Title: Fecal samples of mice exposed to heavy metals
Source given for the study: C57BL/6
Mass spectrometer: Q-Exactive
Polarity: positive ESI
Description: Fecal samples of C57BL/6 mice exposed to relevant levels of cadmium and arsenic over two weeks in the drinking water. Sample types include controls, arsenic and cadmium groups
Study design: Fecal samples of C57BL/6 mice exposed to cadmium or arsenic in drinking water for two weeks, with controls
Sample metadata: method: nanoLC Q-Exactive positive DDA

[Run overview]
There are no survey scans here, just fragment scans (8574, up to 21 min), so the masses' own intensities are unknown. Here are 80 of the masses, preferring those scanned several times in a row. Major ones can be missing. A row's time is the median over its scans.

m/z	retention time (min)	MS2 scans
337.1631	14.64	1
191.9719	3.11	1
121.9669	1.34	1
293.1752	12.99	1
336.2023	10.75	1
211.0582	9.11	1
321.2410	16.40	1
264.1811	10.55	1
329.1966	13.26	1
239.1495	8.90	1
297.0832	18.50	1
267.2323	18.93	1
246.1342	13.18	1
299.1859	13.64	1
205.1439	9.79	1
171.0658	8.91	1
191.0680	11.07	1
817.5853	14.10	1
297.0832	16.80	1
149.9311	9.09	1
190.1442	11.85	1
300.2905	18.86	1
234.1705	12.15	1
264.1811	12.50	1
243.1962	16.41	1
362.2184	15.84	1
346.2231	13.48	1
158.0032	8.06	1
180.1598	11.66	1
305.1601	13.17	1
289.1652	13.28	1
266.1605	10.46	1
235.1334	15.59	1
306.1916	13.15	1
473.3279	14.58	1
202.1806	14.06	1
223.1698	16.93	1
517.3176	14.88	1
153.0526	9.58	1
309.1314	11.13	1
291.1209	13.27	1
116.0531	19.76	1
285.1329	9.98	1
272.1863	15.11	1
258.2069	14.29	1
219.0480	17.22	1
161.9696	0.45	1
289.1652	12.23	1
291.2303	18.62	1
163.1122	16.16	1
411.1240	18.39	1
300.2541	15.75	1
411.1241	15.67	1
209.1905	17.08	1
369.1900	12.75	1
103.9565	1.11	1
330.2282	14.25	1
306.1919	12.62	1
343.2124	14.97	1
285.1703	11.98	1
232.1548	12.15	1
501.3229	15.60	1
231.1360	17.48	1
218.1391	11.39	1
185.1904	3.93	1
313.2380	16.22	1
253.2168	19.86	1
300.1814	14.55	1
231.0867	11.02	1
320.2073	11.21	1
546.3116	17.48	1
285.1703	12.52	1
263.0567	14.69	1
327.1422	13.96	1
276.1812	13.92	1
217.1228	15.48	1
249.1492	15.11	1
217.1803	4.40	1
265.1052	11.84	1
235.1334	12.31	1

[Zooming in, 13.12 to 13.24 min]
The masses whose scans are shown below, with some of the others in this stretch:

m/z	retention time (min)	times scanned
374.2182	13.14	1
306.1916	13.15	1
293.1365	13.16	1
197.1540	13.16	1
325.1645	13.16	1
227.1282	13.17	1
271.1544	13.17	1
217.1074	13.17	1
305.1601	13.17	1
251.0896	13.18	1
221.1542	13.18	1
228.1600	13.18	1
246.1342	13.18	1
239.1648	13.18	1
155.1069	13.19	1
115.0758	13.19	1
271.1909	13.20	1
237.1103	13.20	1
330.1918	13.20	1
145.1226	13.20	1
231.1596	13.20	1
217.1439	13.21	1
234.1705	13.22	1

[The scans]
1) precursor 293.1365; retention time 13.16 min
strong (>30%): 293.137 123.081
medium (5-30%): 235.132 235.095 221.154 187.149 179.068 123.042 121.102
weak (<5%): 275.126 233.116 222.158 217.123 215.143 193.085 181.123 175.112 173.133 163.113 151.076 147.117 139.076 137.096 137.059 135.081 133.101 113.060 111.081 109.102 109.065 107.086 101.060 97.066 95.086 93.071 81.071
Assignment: Fragments: 179.068 C8H12NaO3+, 123.081 C8H11O+, 123.042 C5H8NaO2+. Tentative composition C14H22NaO5+.

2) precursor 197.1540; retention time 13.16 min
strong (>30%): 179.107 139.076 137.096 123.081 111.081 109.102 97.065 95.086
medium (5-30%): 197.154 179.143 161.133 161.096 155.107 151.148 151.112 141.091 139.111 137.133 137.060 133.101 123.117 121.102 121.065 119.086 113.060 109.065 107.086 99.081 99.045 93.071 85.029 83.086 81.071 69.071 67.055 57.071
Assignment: Assigned ions: 139.076 C8H11O2+, 137.096 C9H13O+, 109.102 C8H13+, 95.086 C7H11+. Ion C12H21O2+, likely [M+H]+ of C12H20O2; structure open.

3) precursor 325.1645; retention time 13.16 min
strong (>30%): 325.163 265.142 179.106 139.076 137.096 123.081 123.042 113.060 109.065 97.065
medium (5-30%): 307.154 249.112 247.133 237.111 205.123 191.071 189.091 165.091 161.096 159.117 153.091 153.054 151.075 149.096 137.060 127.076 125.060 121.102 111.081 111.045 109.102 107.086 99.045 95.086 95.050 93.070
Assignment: Losses from the precursor: H2O to 307.154, C6H10O4 to 179.106. Tentative composition C15H26NaO6+. Another ion of the same compound would help confirm this.

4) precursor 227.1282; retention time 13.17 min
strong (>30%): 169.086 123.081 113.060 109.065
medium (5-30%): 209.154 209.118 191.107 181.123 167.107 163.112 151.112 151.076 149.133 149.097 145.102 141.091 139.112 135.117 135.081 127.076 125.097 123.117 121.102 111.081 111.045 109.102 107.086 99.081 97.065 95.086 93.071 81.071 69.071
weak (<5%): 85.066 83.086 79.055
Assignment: Fragments: 123.081 C8H11O+, 109.065 C7H9O+. Ion C12H19O4+, likely [M+H]+ of C12H18O4; structure open.

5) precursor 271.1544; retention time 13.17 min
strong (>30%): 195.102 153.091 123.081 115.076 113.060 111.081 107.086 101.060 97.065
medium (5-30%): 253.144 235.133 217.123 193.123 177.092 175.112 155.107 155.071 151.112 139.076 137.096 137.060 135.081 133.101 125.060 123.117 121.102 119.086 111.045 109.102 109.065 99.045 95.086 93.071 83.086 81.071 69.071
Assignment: Assigned product ions: 195.102 C11H15O3+, 153.091 C9H13O2+, 123.081 C8H11O+. Ion C14H23O5+, likely [M+H]+ of C14H22O5; structure open.

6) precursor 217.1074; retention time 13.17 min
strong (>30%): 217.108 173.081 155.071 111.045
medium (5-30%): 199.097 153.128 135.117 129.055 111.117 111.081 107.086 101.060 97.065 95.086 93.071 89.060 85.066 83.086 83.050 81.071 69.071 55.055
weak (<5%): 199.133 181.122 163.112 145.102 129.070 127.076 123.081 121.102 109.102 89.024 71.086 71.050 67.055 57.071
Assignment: Peaks explained: 173.081 C8H13O4+, 155.071 C8H11O3+, 111.045 C6H7O2+, 69.071 C5H9+. Composition C10H17O5+; not identified further.

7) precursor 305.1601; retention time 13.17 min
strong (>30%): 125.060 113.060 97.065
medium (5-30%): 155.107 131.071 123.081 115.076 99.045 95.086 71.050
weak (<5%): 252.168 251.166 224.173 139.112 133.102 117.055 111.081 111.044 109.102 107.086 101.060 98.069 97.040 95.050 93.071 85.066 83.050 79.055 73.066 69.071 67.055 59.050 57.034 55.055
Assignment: Assigned ions: 113.060 C6H9O2+, 97.065 C6H9O+. Tentative composition C14H25O7+.

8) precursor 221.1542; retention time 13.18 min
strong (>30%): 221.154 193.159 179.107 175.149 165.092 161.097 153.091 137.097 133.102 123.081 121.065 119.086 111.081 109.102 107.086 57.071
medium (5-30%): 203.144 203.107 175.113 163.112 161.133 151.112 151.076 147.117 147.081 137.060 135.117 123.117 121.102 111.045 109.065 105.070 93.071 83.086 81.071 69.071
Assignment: Peaks explained: 193.159 C13H21O+, 179.107 C11H15O2+, 161.097 C11H13O+, 137.097 C9H13O+, 111.081 C7H11O+, 57.071 C4H9+. Composition C14H21O2+; not identified further.

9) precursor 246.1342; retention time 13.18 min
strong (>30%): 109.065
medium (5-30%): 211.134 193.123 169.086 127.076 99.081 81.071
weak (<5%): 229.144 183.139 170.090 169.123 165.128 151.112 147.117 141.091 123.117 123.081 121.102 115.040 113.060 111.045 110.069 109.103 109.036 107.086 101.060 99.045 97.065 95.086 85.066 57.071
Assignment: Assigned ions: 169.086 C9H13O3+, 127.076 C7H11O2+, 109.065 C7H9O+, 99.081 C6H11O+, 81.071 C6H9+. Ion C11H20NO5+, likely [M+NH4]+ of C11H16O5; structure open.

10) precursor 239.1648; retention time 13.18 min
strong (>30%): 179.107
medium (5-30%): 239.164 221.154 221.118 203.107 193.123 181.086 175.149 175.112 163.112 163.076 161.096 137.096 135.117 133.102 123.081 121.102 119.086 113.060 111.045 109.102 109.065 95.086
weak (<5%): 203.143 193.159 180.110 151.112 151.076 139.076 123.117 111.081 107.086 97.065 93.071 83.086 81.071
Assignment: Peaks explained: 179.107 C11H15O2+, 161.096 C11H13O+. Composition C14H23O3+; not identified further.

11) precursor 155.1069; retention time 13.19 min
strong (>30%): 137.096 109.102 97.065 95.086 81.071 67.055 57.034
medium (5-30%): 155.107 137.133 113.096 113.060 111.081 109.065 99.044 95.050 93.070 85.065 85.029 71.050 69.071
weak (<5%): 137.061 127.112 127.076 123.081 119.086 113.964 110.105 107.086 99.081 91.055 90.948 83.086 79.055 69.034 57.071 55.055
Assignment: Fragments: 109.102 C8H13+, 57.034 C3H5O+. Composition C9H15O2+; not identified further.

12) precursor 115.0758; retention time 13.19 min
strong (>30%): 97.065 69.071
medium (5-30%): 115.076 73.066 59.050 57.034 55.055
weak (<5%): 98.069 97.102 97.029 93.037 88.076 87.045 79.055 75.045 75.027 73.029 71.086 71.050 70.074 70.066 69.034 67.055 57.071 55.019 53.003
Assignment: Assigned ions: 97.065 C6H9O+, 69.071 C5H9+, 55.055 C4H7+. Composition C6H11O2+; not identified further. Class: Lactones.

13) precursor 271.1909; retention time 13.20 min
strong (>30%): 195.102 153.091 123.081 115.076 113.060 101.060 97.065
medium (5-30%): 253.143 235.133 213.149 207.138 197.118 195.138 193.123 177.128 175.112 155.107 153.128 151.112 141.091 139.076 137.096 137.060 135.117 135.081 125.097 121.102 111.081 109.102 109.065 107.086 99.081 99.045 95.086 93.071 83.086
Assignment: Assigned ions: 123.081 C8H11O+, 113.060 C6H9O2+, 101.060 C5H9O2+, 97.065 C6H9O+. Ion C15H27O4+, likely [M+H]+ of C15H26O4; structure open.

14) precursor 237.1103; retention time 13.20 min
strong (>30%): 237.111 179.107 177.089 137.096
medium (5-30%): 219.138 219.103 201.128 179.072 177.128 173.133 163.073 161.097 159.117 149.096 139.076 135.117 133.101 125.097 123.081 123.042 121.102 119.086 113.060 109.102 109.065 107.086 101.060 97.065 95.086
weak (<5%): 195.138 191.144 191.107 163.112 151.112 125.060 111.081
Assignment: Losses from the precursor: C2H4O2 to 177.089. Assigned product ions: 179.107 C11H15O2+, 177.089 C9H14NaO2+, 163.073 C8H12NaO2+, 137.096 C9H13O+. Ion C11H18NaO4+, likely [M+Na]+ of C11H18O4; structure open.

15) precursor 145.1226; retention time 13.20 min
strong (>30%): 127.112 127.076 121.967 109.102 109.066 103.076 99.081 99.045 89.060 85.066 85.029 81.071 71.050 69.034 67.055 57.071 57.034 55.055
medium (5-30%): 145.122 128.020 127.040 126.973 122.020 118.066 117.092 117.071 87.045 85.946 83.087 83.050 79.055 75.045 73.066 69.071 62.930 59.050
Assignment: Peaks explained: 127.112 C8H15O+, 99.081 C6H11O+, 85.066 C5H9O+, 81.071 C6H9+, 71.050 C4H7O+, 57.071 C4H9+. Composition C8H17O2+; not identified further.

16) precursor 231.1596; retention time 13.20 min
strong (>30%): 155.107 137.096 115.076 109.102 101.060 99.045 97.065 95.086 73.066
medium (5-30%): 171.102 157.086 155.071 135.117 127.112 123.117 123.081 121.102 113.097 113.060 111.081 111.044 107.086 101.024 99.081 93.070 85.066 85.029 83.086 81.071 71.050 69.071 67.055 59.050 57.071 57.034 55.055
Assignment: Ion C12H23O4+, likely [M+H]+ of C12H22O4; structure open.

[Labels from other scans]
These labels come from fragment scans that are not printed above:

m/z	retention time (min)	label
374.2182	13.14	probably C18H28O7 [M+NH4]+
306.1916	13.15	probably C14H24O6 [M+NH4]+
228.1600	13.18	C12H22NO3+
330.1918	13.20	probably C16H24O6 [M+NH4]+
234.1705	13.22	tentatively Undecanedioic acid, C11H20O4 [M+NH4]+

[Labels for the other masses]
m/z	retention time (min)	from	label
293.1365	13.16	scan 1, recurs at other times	tentatively C14H22NaO5+ (perhaps background, or a peak's tail)
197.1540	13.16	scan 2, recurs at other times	probably C12H20O2 [M+H]+ (perhaps background, or a peak's tail)
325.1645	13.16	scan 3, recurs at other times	tentatively C15H26NaO6+ (perhaps background, or a peak's tail)
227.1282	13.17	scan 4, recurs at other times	probably C12H18O4 [M+H]+ (perhaps background, or a peak's tail)
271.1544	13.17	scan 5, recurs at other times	probably C14H22O5 [M+H]+ (perhaps background, or a peak's tail)
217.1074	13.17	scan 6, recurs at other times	C10H17O5+ (perhaps background, or a peak's tail)
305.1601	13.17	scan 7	tentatively C14H25O7+
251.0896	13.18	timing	probably [M+Na]+ of the molecule that gives 246.1342 (C11H16O5)
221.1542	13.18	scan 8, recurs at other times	C14H21O2+ (perhaps background, or a peak's tail)
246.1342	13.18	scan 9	probably C11H16O5 [M+NH4]+
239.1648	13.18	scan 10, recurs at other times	C14H23O3+ (perhaps background, or a peak's tail)
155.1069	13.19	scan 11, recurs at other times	C9H15O2+ (perhaps background, or a peak's tail)
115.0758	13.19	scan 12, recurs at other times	C6H11O2+ (perhaps background, or a peak's tail)
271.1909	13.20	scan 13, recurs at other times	probably C15H26O4 [M+H]+ (perhaps background, or a peak's tail)
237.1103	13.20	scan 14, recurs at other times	probably C11H18O4 [M+Na]+ (perhaps background, or a peak's tail)
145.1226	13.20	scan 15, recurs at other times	C8H17O2+ (perhaps background, or a peak's tail)
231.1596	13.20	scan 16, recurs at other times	probably C12H22O4 [M+H]+ (perhaps background, or a peak's tail)
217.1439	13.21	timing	probably [M+H]+ of the molecule that gives 234.1705 (tentatively Undecanedioic acid)

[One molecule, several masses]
- At 13.18 min, 2 masses probably come from one molecule, C11H16O5: 246.1342 [M+NH4]+ and 251.0896 [M+Na]+.
- At 13.22 min, 2 masses probably come from one molecule, tentatively Undecanedioic acid (C11H20O4): 234.1705 [M+NH4]+ and 217.1439 [M+H]+.